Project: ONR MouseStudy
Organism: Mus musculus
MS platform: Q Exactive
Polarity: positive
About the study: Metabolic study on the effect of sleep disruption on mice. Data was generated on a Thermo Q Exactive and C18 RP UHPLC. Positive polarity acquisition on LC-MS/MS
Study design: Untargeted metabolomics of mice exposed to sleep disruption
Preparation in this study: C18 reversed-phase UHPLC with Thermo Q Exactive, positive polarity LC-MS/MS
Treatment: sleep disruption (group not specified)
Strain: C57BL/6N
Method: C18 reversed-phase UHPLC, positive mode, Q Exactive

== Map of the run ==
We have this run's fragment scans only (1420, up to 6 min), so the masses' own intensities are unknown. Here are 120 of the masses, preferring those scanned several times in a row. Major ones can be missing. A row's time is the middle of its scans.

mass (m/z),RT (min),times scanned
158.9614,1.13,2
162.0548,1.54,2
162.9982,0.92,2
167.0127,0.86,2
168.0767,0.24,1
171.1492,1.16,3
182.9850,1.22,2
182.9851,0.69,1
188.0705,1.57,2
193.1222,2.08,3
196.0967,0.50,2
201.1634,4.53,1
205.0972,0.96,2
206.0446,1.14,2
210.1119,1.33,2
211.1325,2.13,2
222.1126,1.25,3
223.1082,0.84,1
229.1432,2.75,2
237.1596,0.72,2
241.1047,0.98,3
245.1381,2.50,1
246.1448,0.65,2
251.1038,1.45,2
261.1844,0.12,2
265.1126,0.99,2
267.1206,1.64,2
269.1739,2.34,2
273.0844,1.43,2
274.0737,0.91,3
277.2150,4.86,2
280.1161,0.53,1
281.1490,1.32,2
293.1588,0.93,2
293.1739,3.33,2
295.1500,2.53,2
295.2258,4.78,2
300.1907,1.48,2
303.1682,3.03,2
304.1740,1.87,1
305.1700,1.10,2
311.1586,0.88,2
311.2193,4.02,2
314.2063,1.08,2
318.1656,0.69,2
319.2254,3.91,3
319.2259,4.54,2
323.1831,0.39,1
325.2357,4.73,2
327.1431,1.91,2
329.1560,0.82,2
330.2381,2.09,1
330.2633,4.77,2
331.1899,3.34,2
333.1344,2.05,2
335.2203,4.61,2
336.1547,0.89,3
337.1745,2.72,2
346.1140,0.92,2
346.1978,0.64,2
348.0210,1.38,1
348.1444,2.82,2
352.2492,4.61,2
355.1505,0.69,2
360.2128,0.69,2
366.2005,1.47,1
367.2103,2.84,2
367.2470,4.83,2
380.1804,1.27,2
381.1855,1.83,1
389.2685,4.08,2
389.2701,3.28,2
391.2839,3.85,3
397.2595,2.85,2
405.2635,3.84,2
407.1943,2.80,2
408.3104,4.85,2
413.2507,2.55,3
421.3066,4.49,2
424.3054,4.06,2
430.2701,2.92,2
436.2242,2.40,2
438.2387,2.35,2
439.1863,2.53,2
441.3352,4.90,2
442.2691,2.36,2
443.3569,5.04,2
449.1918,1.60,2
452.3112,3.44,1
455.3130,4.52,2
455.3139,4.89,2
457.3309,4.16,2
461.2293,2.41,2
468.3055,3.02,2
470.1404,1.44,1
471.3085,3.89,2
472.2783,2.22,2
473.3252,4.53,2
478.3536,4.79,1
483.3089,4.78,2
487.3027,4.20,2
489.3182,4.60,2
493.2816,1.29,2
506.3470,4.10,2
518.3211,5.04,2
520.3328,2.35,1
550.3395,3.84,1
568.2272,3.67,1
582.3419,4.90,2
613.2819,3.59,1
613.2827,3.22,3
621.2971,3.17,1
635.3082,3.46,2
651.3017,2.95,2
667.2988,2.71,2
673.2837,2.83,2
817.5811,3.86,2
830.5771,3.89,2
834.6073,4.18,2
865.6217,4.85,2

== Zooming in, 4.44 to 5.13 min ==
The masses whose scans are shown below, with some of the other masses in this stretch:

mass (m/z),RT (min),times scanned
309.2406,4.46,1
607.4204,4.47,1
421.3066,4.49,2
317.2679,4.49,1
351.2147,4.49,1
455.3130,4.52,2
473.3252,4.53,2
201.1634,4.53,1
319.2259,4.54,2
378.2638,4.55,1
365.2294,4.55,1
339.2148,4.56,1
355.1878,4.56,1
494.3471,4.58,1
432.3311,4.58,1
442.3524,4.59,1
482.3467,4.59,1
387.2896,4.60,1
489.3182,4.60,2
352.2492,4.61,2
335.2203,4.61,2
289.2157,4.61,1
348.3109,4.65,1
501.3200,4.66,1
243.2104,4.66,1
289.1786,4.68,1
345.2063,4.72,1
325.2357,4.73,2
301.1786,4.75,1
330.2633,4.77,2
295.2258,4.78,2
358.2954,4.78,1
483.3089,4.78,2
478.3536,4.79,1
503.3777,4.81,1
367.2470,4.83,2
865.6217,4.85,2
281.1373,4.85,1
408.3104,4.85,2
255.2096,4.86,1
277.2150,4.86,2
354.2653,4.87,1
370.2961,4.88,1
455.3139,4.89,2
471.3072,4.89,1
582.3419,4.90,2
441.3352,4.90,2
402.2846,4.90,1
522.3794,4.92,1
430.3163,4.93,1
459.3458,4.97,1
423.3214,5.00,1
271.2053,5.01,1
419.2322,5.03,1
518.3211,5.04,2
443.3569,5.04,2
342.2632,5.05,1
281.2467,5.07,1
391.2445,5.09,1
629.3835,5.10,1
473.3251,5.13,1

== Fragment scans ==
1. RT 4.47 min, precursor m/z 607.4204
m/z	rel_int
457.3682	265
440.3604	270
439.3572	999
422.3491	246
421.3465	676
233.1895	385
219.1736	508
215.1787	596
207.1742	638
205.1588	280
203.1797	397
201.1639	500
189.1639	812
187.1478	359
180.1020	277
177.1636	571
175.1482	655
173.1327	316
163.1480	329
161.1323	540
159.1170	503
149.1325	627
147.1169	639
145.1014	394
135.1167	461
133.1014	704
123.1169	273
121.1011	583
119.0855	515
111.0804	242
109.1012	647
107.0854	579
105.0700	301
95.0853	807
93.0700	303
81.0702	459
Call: C35H59O8+; most likely C35H58O8 as [M+H]+. No structure assigned. (p = 0.96).
Peak formulas, by exact mass: 81.0702: C6H9+ | 93.0700: C7H9+ | 95.0853: C7H11+ | 105.0700: C8H9+ | 107.0854: C8H11+ | 109.1012: C8H13+ | 111.0804: C7H11O+ | 119.0855: C9H11+ | 123.1169: C9H15+ | 133.1014: C10H13+ | 135.1167: C10H15+ | 145.1014: C11H13+ | 147.1169: C11H15+ | 149.1325: C11H17+ | 159.1170: C12H15+ | 161.1323: C12H17+ | 163.1480: C12H19+ | 173.1327: C13H17+ | 175.1482: C13H19+ | 177.1636: C13H21+ | 187.1478: C14H19+ | 189.1639: C14H21+ | 201.1639: C15H21+ | 203.1797: C15H23+ | 205.1588: C14H21O+ | 207.1742: C14H23O+ | 215.1787: C16H23+ | 219.1736: C15H23O+ | 233.1895: C16H25O+ | 439.3572: C30H47O2+ | 457.3682: C30H49O3+
Candidates for C35H58O8 [M+H]+, with the chance of each: CC1(C)CC2C3=CCC4C5(C)CCC(O)C(C)(CO)C5CCC4(C)C3(C)CCC2(C)C(OC2OCC(O)C(O)C2O)C1O: 0.13 | CC1(C)CC2C3=CCC4C5(C)CCC(O)C(C)(CO)C5CCC4(C)C3(C)CCC2(C)C(O)C1OC1OCC(O)C(O)C1O: 0.05 | something else: 0.82

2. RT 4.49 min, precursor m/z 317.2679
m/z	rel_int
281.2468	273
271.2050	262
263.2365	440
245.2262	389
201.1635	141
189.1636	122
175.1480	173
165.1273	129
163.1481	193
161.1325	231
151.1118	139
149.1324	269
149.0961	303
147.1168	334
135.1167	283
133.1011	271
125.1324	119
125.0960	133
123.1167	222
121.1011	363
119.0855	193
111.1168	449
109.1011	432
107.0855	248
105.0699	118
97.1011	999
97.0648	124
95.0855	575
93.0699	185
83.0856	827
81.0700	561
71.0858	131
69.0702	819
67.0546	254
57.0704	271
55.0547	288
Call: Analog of FA 18:1;O2; mass difference +2.0157, +H2. Ion C18H37O4+, neutral C18H36O4. The scaffold is a hypothesis.
Peak formulas, by exact mass: 55.0547: C4H7+ | 57.0704: C4H9+ | 67.0546: C5H7+ | 69.0702: C5H9+ | 71.0858: C5H11+ | 81.0700: C6H9+ | 83.0856: C6H11+ | 93.0699: C7H9+ | 95.0855: C7H11+ | 97.0648: C6H9O+ | 97.1011: C7H13+ | 105.0699: C8H9+ | 107.0855: C8H11+ | 109.1011: C8H13+ | 111.1168: C8H15+ | 119.0855: C9H11+ | 123.1167: C9H15+ | 125.0960: C8H13O+ | 125.1324: C9H17+ | 133.1011: C10H13+ | 135.1167: C10H15+ | 147.1168: C11H15+ | 149.1324: C11H17+ | 161.1325: C12H17+ | 263.2365: C18H31O+ | 281.2468: C18H33O2+

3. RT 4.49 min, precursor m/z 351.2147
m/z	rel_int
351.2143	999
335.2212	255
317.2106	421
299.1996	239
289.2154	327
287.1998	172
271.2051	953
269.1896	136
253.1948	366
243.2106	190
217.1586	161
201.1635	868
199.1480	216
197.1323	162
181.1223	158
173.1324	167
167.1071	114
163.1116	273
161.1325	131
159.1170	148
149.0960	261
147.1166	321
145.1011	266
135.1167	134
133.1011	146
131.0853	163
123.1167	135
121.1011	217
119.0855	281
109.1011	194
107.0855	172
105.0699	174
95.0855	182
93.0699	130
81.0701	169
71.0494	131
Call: Ion formula probably C20H31O5+. (p = 0.70).
Peak formulas, by exact mass: 71.0494: C4H7O+ | 81.0701: C6H9+ | 93.0699: C7H9+ | 95.0855: C7H11+ | 105.0699: C8H9+ | 107.0855: C8H11+ | 109.1011: C8H13+ | 119.0855: C9H11+ | 123.1167: C9H15+ | 131.0853: C10H11+ | 133.1011: C10H13+ | 135.1167: C10H15+ | 145.1011: C11H13+ | 147.1166: C11H15+ | 149.0960: C10H13O+ | 159.1170: C12H15+ | 161.1325: C12H17+ | 163.1116: C11H15O+ | 167.1071: C10H15O2+ | 173.1324: C13H17+ | 181.1223: C11H17O2+ | 199.1480: C15H19+ | 201.1635: C15H21+ | 217.1586: C15H21O+ | 243.2106: C18H27+ | 253.1948: C19H25+ | 269.1896: C19H25O+ | 271.2051: C19H27O+ | 287.1998: C19H27O2+ | 289.2154: C19H29O2+ | 351.2143: C20H31O5+ precursor

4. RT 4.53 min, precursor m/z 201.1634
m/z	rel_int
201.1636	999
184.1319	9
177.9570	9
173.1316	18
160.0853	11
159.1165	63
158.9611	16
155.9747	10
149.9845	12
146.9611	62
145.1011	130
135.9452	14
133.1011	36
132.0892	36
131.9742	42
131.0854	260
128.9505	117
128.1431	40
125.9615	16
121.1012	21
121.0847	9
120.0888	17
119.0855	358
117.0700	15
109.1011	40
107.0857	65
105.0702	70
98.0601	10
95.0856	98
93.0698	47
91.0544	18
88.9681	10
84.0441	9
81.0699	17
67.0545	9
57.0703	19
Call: The ion is C15H21+. (p = 1.00).
Peak formulas, by exact mass: 57.0703: C4H9+ | 81.0699: C6H9+ | 91.0544: C7H7+ | 93.0698: C7H9+ | 95.0856: C7H11+ | 105.0702: C8H9+ | 107.0857: C8H11+ | 109.1011: C8H13+ | 117.0700: C9H9+ | 119.0855: C9H11+ | 131.0854: C10H11+ | 133.1011: C10H13+ | 145.1011: C11H13+ | 159.1165: C12H15+ | 173.1316: C13H17+ | 201.1636: C15H21+ precursor

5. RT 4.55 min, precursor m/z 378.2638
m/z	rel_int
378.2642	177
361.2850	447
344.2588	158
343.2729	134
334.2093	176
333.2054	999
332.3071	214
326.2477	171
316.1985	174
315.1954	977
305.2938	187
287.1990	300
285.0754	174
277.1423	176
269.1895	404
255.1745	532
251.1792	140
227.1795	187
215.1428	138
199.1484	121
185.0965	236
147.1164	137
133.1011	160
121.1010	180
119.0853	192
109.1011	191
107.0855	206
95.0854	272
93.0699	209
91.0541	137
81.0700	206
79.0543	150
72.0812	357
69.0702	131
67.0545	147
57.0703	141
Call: The ion is C22H36NO4+. (p = 0.94).
Peak formulas, by exact mass: 57.0703: C4H9+ | 67.0545: C5H7+ | 69.0702: C5H9+ | 79.0543: C6H7+ | 81.0700: C6H9+ | 91.0541: C7H7+ | 93.0699: C7H9+ | 95.0854: C7H11+ | 107.0855: C8H11+ | 109.1011: C8H13+ | 119.0853: C9H11+ | 133.1011: C10H13+ | 147.1164: C11H15+ | 185.0965: C13H13O+ | 199.1484: C15H19+ | 215.1428: C15H19O+ | 227.1795: C17H23+ | 251.1792: C19H23+ | 269.1895: C19H25O+ | 277.1423: C16H21O4+ | 287.1990: C19H27O2+ | 315.1954: C20H27O3+ | 333.2054: C20H29O4+ | 378.2642: C22H36NO4+ precursor

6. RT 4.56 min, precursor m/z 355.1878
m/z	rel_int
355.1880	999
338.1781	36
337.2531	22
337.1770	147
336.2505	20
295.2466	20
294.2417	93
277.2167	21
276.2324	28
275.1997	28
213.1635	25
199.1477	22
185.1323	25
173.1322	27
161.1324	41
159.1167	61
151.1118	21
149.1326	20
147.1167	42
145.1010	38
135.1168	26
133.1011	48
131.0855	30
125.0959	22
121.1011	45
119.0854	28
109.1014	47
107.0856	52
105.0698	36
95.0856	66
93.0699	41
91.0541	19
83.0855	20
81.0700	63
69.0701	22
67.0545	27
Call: C20H28NaO4+; most likely C20H28O4 as [M+Na]+. No structure assigned. (p = 0.92).
Peak formulas, by exact mass: 67.0545: C5H7+ | 69.0701: C5H9+ | 81.0700: C6H9+ | 83.0855: C6H11+ | 91.0541: C7H7+ | 93.0699: C7H9+ | 95.0856: C7H11+ | 105.0698: C8H9+ | 107.0856: C8H11+ | 109.1014: C8H13+ | 119.0854: C9H11+ | 125.0959: C8H13O+ | 131.0855: C10H11+ | 133.1011: C10H13+ | 135.1168: C10H15+ | 145.1010: C11H13+ | 147.1167: C11H15+ | 149.1326: C11H17+ | 151.1118: C10H15O+ | 159.1167: C12H15+ | 161.1324: C12H17+ | 173.1322: C13H17+ | 185.1323: C14H17+ | 199.1477: C15H19+ | 213.1635: C16H21+ | 337.1770: C20H26NaO3+ | 355.1880: C20H28NaO4+ precursor
Candidates for C20H28O4 [M+Na]+, with the chance of each: CC(C)(O)c1ccc2c(c1)C(O)CC1C(C)(C(=O)O)CCCC21C: 0.07 | CC1=C(C=O)CC2C1(C)CCC(C)C2(C)CCC1=CC(=O)OC1O: 0.04 | something else: 0.89

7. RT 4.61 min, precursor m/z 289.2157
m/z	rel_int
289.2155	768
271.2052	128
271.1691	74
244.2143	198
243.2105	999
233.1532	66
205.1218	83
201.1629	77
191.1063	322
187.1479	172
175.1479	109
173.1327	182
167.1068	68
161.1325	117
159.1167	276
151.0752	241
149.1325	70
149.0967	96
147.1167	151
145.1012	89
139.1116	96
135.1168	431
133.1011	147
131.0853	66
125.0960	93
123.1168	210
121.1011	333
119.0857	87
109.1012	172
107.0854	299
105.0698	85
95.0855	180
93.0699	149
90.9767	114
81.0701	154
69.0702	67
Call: The ion is C19H29O2+. (p = 1.00). Likely class: Prenol lipids.
Peak formulas, by exact mass: 69.0702: C5H9+ | 81.0701: C6H9+ | 93.0699: C7H9+ | 95.0855: C7H11+ | 105.0698: C8H9+ | 107.0854: C8H11+ | 109.1012: C8H13+ | 119.0857: C9H11+ | 123.1168: C9H15+ | 125.0960: C8H13O+ | 131.0853: C10H11+ | 133.1011: C10H13+ | 135.1168: C10H15+ | 139.1116: C9H15O+ | 145.1012: C11H13+ | 147.1167: C11H15+ | 149.0967: C10H13O+ | 149.1325: C11H17+ | 151.0752: C9H11O2+ | 159.1167: C12H15+ | 161.1325: C12H17+ | 167.1068: C10H15O2+ | 173.1327: C13H17+ | 175.1479: C13H19+ | 187.1479: C14H19+ | 191.1063: C12H15O2+ | 201.1629: C15H21+ | 205.1218: C13H17O2+ | 233.1532: C15H21O2+ | 243.2105: C18H27+ | 271.2052: C19H27O+ | 289.2155: C19H29O2+ precursor

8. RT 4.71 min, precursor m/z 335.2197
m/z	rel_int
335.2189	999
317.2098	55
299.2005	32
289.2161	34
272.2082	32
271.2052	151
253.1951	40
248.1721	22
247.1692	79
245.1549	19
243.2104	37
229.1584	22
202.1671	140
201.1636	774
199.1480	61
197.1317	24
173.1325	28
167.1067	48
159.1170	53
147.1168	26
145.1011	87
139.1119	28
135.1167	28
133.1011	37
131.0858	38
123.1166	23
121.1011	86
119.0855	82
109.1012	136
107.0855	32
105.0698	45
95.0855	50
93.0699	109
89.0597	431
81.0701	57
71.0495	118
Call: Tentative: 7-hydroxy-1,4a-dimethyl-9-oxo-7-propan-2-yl-2,3,4,4b,5,6,10,10a-octahydrophenanthrene-1-carboxylic acid (C20H30O4, [M+H]+), CC(C)C1(O)C=C2C(=O)CC3C(C)(C(=O)O)CCCC3(C)C2CC1, or a close isomer.
Peak formulas, by exact mass: 71.0495: C4H7O+ | 81.0701: C6H9+ | 93.0699: C7H9+ | 95.0855: C7H11+ | 105.0698: C8H9+ | 107.0855: C8H11+ | 109.1012: C8H13+ | 119.0855: C9H11+ | 123.1166: C9H15+ | 131.0858: C10H11+ | 133.1011: C10H13+ | 139.1119: C9H15O+ | 145.1011: C11H13+ | 147.1168: C11H15+ | 159.1170: C12H15+ | 167.1067: C10H15O2+ | 173.1325: C13H17+ | 199.1480: C15H19+ | 201.1636: C15H21+ | 253.1951: C19H25+ | 271.2052: C19H27O+ | 299.2005: C20H27O2+ | 317.2098: C20H29O3+ | 335.2189: C20H31O4+ precursor

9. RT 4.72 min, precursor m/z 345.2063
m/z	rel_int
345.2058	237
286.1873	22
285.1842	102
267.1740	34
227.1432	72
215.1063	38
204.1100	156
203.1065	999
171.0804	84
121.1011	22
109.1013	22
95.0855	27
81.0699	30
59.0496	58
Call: C21H29O4+; most likely C21H28O4 as [M+H]+. No structure assigned. (p = 0.95). Likely class: Prenol lipids.
Peak formulas, by exact mass: 59.0496: C3H7O+ | 171.0804: C12H11O+ | 203.1065: C13H15O2+ | 227.1432: C16H19O+ | 285.1842: C19H25O2+ | 345.2058: C21H29O4+ precursor
Candidates for C21H28O4 [M+H]+, with the chance of each: Methyl 15-hydroxy-7-oxodehydroabietate, COC(=O)C1(C)CCCC2(C)c3ccc(C(C)(C)O)cc3C(=O)CC12: 0.38 | COC(=O)C1(C)CCCC2(C)c3cc(OC)c(C(C)=O)cc3CCC12: 0.27 | COC(=O)C1(C)CCCC2(C)c3cc(O)c(C(C)C)cc3C(=O)CC12: 0.05 | something else: 0.30

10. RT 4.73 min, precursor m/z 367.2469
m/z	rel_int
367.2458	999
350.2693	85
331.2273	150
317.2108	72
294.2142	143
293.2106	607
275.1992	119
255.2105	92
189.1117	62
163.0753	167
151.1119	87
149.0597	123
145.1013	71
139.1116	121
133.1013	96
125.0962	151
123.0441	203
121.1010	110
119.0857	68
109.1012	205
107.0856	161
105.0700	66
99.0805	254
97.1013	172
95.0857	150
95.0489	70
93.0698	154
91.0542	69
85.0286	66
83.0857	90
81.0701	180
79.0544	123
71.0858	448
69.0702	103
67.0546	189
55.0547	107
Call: The ion is C21H35O5+. (p = 0.96).
Peak formulas, by exact mass: 55.0547: C4H7+ | 67.0546: C5H7+ | 69.0702: C5H9+ | 71.0858: C5H11+ | 79.0544: C6H7+ | 81.0701: C6H9+ | 83.0857: C6H11+ | 85.0286: C4H5O2+ | 91.0542: C7H7+ | 93.0698: C7H9+ | 95.0489: C6H7O+ | 95.0857: C7H11+ | 97.1013: C7H13+ | 99.0805: C6H11O+ | 105.0700: C8H9+ | 107.0856: C8H11+ | 109.1012: C8H13+ | 119.0857: C9H11+ | 123.0441: C7H7O2+ | 125.0962: C8H13O+ | 133.1013: C10H13+ | 139.1116: C9H15O+ | 145.1013: C11H13+ | 149.0597: C9H9O2+ | 151.1119: C10H15O+ | 163.0753: C10H11O2+ | 189.1117: C9H17O4+ | 255.2105: C19H27+ | 275.1992: C18H27O2+ | 293.2106: C18H29O3+ | 317.2108: C20H29O3+ | 331.2273: C21H31O3+ | 367.2458: C21H35O5+ precursor

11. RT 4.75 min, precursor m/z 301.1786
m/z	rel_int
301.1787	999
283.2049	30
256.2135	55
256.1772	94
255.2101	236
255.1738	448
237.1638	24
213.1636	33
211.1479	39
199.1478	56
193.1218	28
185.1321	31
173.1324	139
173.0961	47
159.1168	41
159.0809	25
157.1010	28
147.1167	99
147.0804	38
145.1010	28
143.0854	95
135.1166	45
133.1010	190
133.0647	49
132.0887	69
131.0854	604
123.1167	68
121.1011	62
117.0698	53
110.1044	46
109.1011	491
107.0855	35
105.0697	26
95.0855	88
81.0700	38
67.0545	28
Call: C19H25O3+; most likely C19H24O3 as [M+H]+. No structure assigned. (p = 0.96).
Peak formulas, by exact mass: 67.0545: C5H7+ | 81.0700: C6H9+ | 95.0855: C7H11+ | 105.0697: C8H9+ | 107.0855: C8H11+ | 109.1011: C8H13+ | 117.0698: C9H9+ | 123.1167: C9H15+ | 131.0854: C10H11+ | 133.0647: C9H9O+ | 133.1010: C10H13+ | 135.1166: C10H15+ | 143.0854: C11H11+ | 145.1010: C11H13+ | 147.0804: C10H11O+ | 147.1167: C11H15+ | 157.1010: C12H13+ | 159.0809: C11H11O+ | 159.1168: C12H15+ | 173.0961: C12H13O+ | 173.1324: C13H17+ | 185.1321: C14H17+ | 193.1218: C12H17O2+ | 199.1478: C15H19+ | 211.1479: C16H19+ | 213.1636: C16H21+ | 255.1738: C18H23O+ | 301.1787: C19H25O3+ precursor
Candidates for C19H24O3 [M+H]+, with the chance of each: Angustanoic acid G, CC(=O)c1ccc2c(c1)CCC1C(C)(C(=O)O)CCCC21C: 0.49 | something else: 0.51

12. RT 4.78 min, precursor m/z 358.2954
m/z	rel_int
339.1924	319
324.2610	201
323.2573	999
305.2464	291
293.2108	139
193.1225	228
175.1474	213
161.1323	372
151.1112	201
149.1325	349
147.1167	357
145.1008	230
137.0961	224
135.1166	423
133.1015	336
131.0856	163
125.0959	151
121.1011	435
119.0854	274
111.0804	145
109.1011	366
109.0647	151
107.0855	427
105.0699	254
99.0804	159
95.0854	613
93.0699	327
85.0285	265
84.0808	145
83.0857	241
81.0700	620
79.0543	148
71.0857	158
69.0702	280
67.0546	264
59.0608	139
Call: C20H40NO4+; most likely C20H36O4 as [M+NH4]+. No structure assigned. (p = 0.91).
Peak formulas, by exact mass: 67.0546: C5H7+ | 69.0702: C5H9+ | 71.0857: C5H11+ | 79.0543: C6H7+ | 81.0700: C6H9+ | 83.0857: C6H11+ | 85.0285: C4H5O2+ | 93.0699: C7H9+ | 95.0854: C7H11+ | 99.0804: C6H11O+ | 105.0699: C8H9+ | 107.0855: C8H11+ | 109.0647: C7H9O+ | 109.1011: C8H13+ | 111.0804: C7H11O+ | 119.0854: C9H11+ | 125.0959: C8H13O+ | 131.0856: C10H11+ | 133.1015: C10H13+ | 135.1166: C10H15+ | 137.0961: C9H13O+ | 145.1008: C11H13+ | 147.1167: C11H15+ | 149.1325: C11H17+ | 151.1112: C10H15O+ | 161.1323: C12H17+ | 175.1474: C13H19+ | 193.1225: C12H17O2+ | 305.2464: C20H33O2+ | 323.2573: C20H35O3+

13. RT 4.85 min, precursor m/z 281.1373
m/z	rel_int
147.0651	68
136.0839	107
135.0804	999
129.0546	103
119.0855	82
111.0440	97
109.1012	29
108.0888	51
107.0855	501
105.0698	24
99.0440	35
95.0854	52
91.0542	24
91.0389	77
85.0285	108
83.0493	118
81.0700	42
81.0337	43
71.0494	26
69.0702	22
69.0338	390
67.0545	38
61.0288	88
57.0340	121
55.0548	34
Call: The ion is C15H21O5+. (p = 1.00).
Peak formulas, by exact mass: 57.0340: C3H5O+ | 61.0288: C2H5O2+ | 69.0338: C4H5O+ | 81.0337: C5H5O+ | 81.0700: C6H9+ | 83.0493: C5H7O+ | 85.0285: C4H5O2+ | 91.0389: C3H7O3+ | 95.0854: C7H11+ | 107.0855: C8H11+ | 111.0440: C6H7O2+ | 119.0855: C9H11+ | 129.0546: C6H9O3+ | 135.0804: C9H11O+ | 147.0651: C6H11O4+
Candidates for C15H22O6 [M+H-H2O]+, with the chance of each: Cc1ccc(C2OC(CO)C(O)C(C(O)CO)O2)cc1C: 0.27 | Cc1ccc(C2OCC(O)C(C(O)C(O)CO)O2)cc1C: 0.09 | Cc1ccc(C2OCC(O)C(C(O)C(O)CO)O2)c(C)c1: 0.07 | something else: 0.57

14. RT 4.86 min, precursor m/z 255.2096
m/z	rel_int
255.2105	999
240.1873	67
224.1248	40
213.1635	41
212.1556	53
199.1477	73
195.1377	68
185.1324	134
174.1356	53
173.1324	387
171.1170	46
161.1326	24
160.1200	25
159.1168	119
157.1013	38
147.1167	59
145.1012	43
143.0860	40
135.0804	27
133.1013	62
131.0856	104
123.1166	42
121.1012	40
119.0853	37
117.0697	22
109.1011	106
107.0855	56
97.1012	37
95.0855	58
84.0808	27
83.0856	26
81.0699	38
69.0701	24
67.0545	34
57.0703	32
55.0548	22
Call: The ion is C19H27+. (p = 1.00).
Peak formulas, by exact mass: 55.0548: C4H7+ | 57.0703: C4H9+ | 67.0545: C5H7+ | 69.0701: C5H9+ | 81.0699: C6H9+ | 83.0856: C6H11+ | 95.0855: C7H11+ | 97.1012: C7H13+ | 107.0855: C8H11+ | 109.1011: C8H13+ | 117.0697: C9H9+ | 119.0853: C9H11+ | 123.1166: C9H15+ | 131.0856: C10H11+ | 133.1013: C10H13+ | 143.0860: C11H11+ | 145.1012: C11H13+ | 147.1167: C11H15+ | 157.1013: C12H13+ | 159.1168: C12H15+ | 161.1326: C12H17+ | 171.1170: C13H15+ | 173.1324: C13H17+ | 185.1324: C14H17+ | 199.1477: C15H19+ | 212.1556: C16H20+• | 213.1635: C16H21+ | 240.1873: C18H24+• | 255.2105: C19H27+ precursor

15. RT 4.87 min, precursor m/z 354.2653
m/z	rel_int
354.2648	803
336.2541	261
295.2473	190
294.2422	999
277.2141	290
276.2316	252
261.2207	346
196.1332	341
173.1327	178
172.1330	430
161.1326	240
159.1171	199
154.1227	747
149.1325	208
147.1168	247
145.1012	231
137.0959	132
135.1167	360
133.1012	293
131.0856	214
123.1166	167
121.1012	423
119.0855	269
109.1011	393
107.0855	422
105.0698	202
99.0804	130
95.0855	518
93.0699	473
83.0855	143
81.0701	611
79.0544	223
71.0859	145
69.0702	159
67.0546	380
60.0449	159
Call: Level 3: related to FA 18:2;O, with +C2H3NO (+57.0215 Da). Likely C20H35NO4, observed as [M+H]+. The formula is firmer than the structure.
Peak formulas, by exact mass: 67.0546: C5H7+ | 69.0702: C5H9+ | 71.0859: C5H11+ | 79.0544: C6H7+ | 81.0701: C6H9+ | 83.0855: C6H11+ | 93.0699: C7H9+ | 95.0855: C7H11+ | 99.0804: C6H11O+ | 105.0698: C8H9+ | 107.0855: C8H11+ | 109.1011: C8H13+ | 119.0855: C9H11+ | 123.1166: C9H15+ | 131.0856: C10H11+ | 133.1012: C10H13+ | 135.1167: C10H15+ | 145.1012: C11H13+ | 147.1168: C11H15+ | 149.1325: C11H17+ | 154.1227: C9H16NO+ | 159.1171: C12H15+ | 161.1326: C12H17+ | 173.1327: C13H17+ | 196.1332: C11H18NO2+ | 261.2207: C18H29O+ | 336.2541: C20H34NO3+ | 354.2648: C20H36NO4+ precursor

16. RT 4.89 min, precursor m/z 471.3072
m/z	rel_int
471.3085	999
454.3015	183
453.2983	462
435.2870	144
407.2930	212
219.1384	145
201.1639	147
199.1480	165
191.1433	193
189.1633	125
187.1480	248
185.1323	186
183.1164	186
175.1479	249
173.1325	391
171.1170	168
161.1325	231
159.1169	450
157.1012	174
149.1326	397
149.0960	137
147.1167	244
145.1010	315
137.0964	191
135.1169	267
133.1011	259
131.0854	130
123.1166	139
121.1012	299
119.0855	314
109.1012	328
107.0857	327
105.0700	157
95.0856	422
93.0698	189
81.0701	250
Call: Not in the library, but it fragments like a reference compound (CC1(C(=O)O)CCC2(C)CCC3(C)C(=C2C1)CC(=O)C1C2(C)CCC(=O)C(C)(C)C2CCC13C) offset by +1.9793 = +O -CH2. So [M+H]+ of C29H42O5. The scaffold is a hypothesis.
Peak formulas, by exact mass: 81.0701: C6H9+ | 93.0698: C7H9+ | 95.0856: C7H11+ | 105.0700: C8H9+ | 107.0857: C8H11+ | 109.1012: C8H13+ | 119.0855: C9H11+ | 123.1166: C9H15+ | 131.0854: C10H11+ | 133.1011: C10H13+ | 135.1169: C10H15+ | 137.0964: C9H13O+ | 145.1010: C11H13+ | 147.1167: C11H15+ | 149.0960: C10H13O+ | 149.1326: C11H17+ | 157.1012: C12H13+ | 159.1169: C12H15+ | 161.1325: C12H17+ | 171.1170: C13H15+ | 173.1325: C13H17+ | 175.1479: C13H19+ | 187.1480: C14H19+ | 189.1633: C14H21+ | 191.1433: C13H19O+ | 199.1480: C15H19+ | 219.1384: C14H19O2+ | 453.2983: C29H41O4+ | 471.3085: C29H43O5+ precursor

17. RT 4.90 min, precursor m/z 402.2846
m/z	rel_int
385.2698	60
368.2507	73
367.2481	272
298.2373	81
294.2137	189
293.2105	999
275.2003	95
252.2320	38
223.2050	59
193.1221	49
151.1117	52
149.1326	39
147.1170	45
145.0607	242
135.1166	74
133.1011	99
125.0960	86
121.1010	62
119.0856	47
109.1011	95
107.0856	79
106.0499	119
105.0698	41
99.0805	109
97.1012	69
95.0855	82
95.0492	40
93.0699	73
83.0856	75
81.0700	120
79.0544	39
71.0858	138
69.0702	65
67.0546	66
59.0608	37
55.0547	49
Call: C21H40NO6+; most likely C21H36O6 as [M+NH4]+. No structure assigned. (p = 0.97).
Peak formulas, by exact mass: 55.0547: C4H7+ | 67.0546: C5H7+ | 69.0702: C5H9+ | 71.0858: C5H11+ | 81.0700: C6H9+ | 83.0856: C6H11+ | 93.0699: C7H9+ | 95.0492: C6H7O+ | 95.0855: C7H11+ | 97.1012: C7H13+ | 99.0805: C6H11O+ | 105.0698: C8H9+ | 107.0856: C8H11+ | 109.1011: C8H13+ | 119.0856: C9H11+ | 125.0960: C8H13O+ | 133.1011: C10H13+ | 135.1166: C10H15+ | 147.1170: C11H15+ | 151.1117: C10H15O+ | 193.1221: C12H17O2+ | 223.2050: C15H27O+ | 275.2003: C18H27O2+ | 293.2105: C18H29O3+ | 298.2373: C17H32NO3+ | 367.2481: C21H35O5+

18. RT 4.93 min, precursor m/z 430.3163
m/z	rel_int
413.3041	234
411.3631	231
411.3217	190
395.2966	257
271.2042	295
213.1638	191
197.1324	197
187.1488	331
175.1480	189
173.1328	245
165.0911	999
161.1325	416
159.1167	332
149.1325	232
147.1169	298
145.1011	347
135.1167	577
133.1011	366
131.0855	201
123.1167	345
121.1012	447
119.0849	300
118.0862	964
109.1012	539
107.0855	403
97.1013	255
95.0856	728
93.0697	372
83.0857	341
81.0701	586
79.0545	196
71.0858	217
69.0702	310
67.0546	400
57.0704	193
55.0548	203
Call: Tentative formulas, best first: C23H44NO6+ 0.73. Assuming C23H44NO6+: assigned ions: 213.1638 C16H21+, 197.1324 C15H17+, 187.1488 C14H19+, 175.1480 C13H19+, 173.1328 C13H17+, 165.0911 C10H13O2+, 161.1325 C12H17+, 159.1167 C12H15+, 149.1325 C11H17+, 147.1169 C11H15+, 145.1011 C11H13+, 135.1167 C10H15+, 133.1011 C10H13+, 131.0855 C10H11+, 123.1167 C9H15+, 119.0849 C9H11+, 118.0862 C5H12NO2+, 109.1012 C8H13+, 107.0855 C8H11+, 97.1013 C7H13+, 95.0856 C7H11+, 93.0697 C7H9+, 83.0857 C6H11+, 81.0701 C6H9+, 79.0545 C6H7+, 71.0858 C5H11+, 69.0702 C5H9+, 67.0546 C5H7+, 57.0704 C4H9+, 55.0548 C4H7+.

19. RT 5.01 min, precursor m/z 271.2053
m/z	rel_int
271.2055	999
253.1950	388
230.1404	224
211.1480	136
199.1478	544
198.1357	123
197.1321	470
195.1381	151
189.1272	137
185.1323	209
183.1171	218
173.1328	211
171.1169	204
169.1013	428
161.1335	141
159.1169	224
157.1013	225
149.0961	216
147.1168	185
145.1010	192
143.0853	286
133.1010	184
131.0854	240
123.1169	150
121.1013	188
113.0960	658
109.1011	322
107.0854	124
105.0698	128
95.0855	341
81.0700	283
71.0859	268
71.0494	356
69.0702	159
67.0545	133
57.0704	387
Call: The ion is C19H27O+. (p = 1.00).
Peak formulas, by exact mass: 57.0704: C4H9+ | 67.0545: C5H7+ | 69.0702: C5H9+ | 71.0494: C4H7O+ | 71.0859: C5H11+ | 81.0700: C6H9+ | 95.0855: C7H11+ | 105.0698: C8H9+ | 107.0854: C8H11+ | 109.1011: C8H13+ | 113.0960: C7H13O+ | 123.1169: C9H15+ | 131.0854: C10H11+ | 133.1010: C10H13+ | 143.0853: C11H11+ | 145.1010: C11H13+ | 147.1168: C11H15+ | 149.0961: C10H13O+ | 157.1013: C12H13+ | 159.1169: C12H15+ | 169.1013: C13H13+ | 171.1169: C13H15+ | 173.1328: C13H17+ | 183.1171: C14H15+ | 185.1323: C14H17+ | 189.1272: C13H17O+ | 197.1321: C15H17+ | 199.1478: C15H19+ | 211.1480: C16H19+ | 253.1950: C19H25+ | 271.2055: C19H27O+ precursor

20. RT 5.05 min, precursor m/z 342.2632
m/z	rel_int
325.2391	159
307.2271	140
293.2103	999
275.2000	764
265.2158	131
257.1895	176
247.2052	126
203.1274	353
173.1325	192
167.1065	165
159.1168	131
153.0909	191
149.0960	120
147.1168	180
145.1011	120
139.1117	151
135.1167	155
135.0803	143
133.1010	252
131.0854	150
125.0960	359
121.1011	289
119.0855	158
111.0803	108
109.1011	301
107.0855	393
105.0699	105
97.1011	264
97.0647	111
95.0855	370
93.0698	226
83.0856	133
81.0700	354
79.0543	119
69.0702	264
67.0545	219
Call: The ion is C19H36NO4+. (p = 1.00).
Peak formulas, by exact mass: 67.0545: C5H7+ | 69.0702: C5H9+ | 79.0543: C6H7+ | 81.0700: C6H9+ | 83.0856: C6H11+ | 93.0698: C7H9+ | 95.0855: C7H11+ | 97.0647: C6H9O+ | 97.1011: C7H13+ | 105.0699: C8H9+ | 107.0855: C8H11+ | 109.1011: C8H13+ | 111.0803: C7H11O+ | 119.0855: C9H11+ | 125.0960: C8H13O+ | 131.0854: C10H11+ | 133.1010: C10H13+ | 135.0803: C9H11O+ | 135.1167: C10H15+ | 139.1117: C9H15O+ | 145.1011: C11H13+ | 147.1168: C11H15+ | 149.0960: C10H13O+ | 153.0909: C9H13O2+ | 159.1168: C12H15+ | 167.1065: C10H15O2+ | 173.1325: C13H17+ | 203.1274: C10H19O4+ | 247.2052: C17H27O+ | 257.1895: C18H25O+ | 265.2158: C17H29O2+ | 275.2000: C18H27O2+ | 293.2103: C18H29O3+ | 307.2271: C19H31O3+ | 325.2391: C19H33O4+

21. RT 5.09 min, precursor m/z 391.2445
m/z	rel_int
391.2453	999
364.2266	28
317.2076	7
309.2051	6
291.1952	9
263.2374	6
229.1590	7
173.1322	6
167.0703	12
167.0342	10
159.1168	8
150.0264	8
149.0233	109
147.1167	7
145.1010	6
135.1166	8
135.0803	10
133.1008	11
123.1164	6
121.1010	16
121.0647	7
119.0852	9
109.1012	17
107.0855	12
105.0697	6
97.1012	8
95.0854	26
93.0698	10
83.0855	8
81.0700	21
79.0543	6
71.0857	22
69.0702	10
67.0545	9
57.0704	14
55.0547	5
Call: C21H36NaO5+; most likely C21H36O5 as [M+Na]+. No structure assigned. (p = 0.92).
Peak formulas, by exact mass: 55.0547: C4H7+ | 57.0704: C4H9+ | 67.0545: C5H7+ | 69.0702: C5H9+ | 71.0857: C5H11+ | 79.0543: C6H7+ | 81.0700: C6H9+ | 83.0855: C6H11+ | 93.0698: C7H9+ | 95.0854: C7H11+ | 97.1012: C7H13+ | 105.0697: C8H9+ | 107.0855: C8H11+ | 109.1012: C8H13+ | 119.0852: C9H11+ | 121.0647: C8H9O+ | 123.1164: C9H15+ | 133.1008: C10H13+ | 135.0803: C9H11O+ | 135.1166: C10H15+ | 145.1010: C11H13+ | 147.1167: C11H15+ | 149.0233: C8H5O3+ | 159.1168: C12H15+ | 167.0342: C8H7O4+ | 167.0703: C9H11O3+ | 173.1322: C13H17+ | 263.2374: C18H31O+ | 291.1952: C18H27O3+ | 317.2076: C18H30NaO3+ | 391.2453: C21H36NaO5+ precursor

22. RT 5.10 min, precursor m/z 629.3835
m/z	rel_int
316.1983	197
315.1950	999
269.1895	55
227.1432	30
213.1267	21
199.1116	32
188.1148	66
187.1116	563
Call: The ion is C40H53O6+. (p = 0.96). Likely class: Prenol lipids.
Peak formulas, by exact mass: 187.1116: C13H15O+ | 269.1895: C19H25O+ | 315.1950: C20H27O3+

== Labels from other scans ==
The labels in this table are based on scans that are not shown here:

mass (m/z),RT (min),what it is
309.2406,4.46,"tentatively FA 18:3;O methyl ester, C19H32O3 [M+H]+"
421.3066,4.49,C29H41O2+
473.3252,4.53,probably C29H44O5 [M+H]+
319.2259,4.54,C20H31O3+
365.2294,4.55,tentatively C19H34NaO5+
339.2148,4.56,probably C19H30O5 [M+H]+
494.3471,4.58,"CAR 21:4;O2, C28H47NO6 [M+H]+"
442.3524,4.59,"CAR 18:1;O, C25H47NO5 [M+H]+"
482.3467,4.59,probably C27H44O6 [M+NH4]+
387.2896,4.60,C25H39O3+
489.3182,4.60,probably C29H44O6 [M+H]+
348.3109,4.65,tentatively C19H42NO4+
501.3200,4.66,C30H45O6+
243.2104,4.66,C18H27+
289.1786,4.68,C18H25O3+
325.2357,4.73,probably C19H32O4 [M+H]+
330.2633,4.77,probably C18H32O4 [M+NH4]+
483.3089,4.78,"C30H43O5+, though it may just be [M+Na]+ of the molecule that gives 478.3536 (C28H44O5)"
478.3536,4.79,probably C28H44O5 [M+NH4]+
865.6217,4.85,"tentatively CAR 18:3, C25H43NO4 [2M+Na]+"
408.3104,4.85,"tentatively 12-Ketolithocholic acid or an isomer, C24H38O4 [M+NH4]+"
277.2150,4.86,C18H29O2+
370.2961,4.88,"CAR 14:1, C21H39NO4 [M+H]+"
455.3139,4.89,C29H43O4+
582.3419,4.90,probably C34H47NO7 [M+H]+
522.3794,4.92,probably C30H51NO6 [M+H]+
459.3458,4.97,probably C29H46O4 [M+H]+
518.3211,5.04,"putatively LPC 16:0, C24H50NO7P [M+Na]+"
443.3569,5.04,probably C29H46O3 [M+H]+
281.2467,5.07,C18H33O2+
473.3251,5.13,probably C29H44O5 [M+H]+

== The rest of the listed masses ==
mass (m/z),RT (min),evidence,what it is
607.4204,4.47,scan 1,probably C35H58O8 [M+H]+
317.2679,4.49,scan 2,C18H37O4+
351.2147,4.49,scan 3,tentatively C20H31O5+
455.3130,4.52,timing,probably [M+H-H2O]+ of the molecule that gives 473.3252 (C29H44O5)
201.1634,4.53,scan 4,C15H21+
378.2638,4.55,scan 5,C22H36NO4+
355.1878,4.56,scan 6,probably C20H28O4 [M+Na]+
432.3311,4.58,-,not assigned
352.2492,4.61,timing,probably [M+NH4]+ of the molecule that gives 335.2203 (C20H30O4)
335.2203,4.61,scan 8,"tentatively 7-hydroxy-1,4a-dimethyl-9-oxo-7-propan-2-yl-2,3,4,4b,5,6,10,10a-octahydrophenanthrene-1-carboxylic acid or an isomer, C20H30O4 [M+H]+"
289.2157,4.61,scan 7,C19H29O2+
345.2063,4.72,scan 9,probably C21H28O4 [M+H]+
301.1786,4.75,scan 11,probably C19H24O3 [M+H]+
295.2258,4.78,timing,probably [M+H-H2O]+ of the molecule that gives 330.2633 (C18H32O4)
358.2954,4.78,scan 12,probably C20H36O4 [M+NH4]+
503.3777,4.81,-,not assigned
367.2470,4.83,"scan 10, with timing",probably [M+H-H2O]+ of the molecule that gives 402.2846 (C21H36O6)
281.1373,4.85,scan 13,C15H21O5+
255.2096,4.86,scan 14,C19H27+
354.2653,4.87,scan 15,probably C20H35NO4 [M+H]+
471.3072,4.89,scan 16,probably C29H42O5 [M+H]+
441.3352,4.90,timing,probably [M+H-H2O]+ of the molecule that gives 459.3458 (C29H46O4)
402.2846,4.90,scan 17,probably C21H36O6 [M+NH4]+
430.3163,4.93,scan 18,not assigned
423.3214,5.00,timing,probably [M+H-2H2O]+ of the molecule that gives 459.3458 (C29H46O4)
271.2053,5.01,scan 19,C19H27O+
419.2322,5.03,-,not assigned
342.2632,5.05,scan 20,C19H36NO4+
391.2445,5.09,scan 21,probably C21H36O5 [M+Na]+
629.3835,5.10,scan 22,C40H53O6+

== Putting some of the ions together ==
- At 4.53 min, 2 masses probably come from one molecule, C29H44O5: 473.3252 [M+H]+ and 455.3130 [M+H-H2O]+.
- At 4.61 min, 2 masses probably come from one molecule, tentatively 7-hydroxy-1,4a-dimethyl-9-oxo-7-propan-2-yl-2,3,4,4b,5,6,10,10a-octahydrophenanthrene-1-carboxylic acid or an isomer (C20H30O4): 335.2203 [M+H]+ and 352.2492 [M+NH4]+.
- At 4.77 min, 2 masses probably come from one molecule, C18H32O4: 330.2633 [M+NH4]+ and 295.2258 [M+H-H2O]+.
- At 4.90 min, 2 masses probably come from one molecule, C21H36O6: 402.2846 [M+NH4]+ and 367.2470 [M+H-H2O]+.
- At 4.97 min, 3 masses probably come from one molecule, C29H46O4: 459.3458 [M+H]+, 441.3352 [M+H-H2O]+ and 423.3214 [M+H-2H2O]+.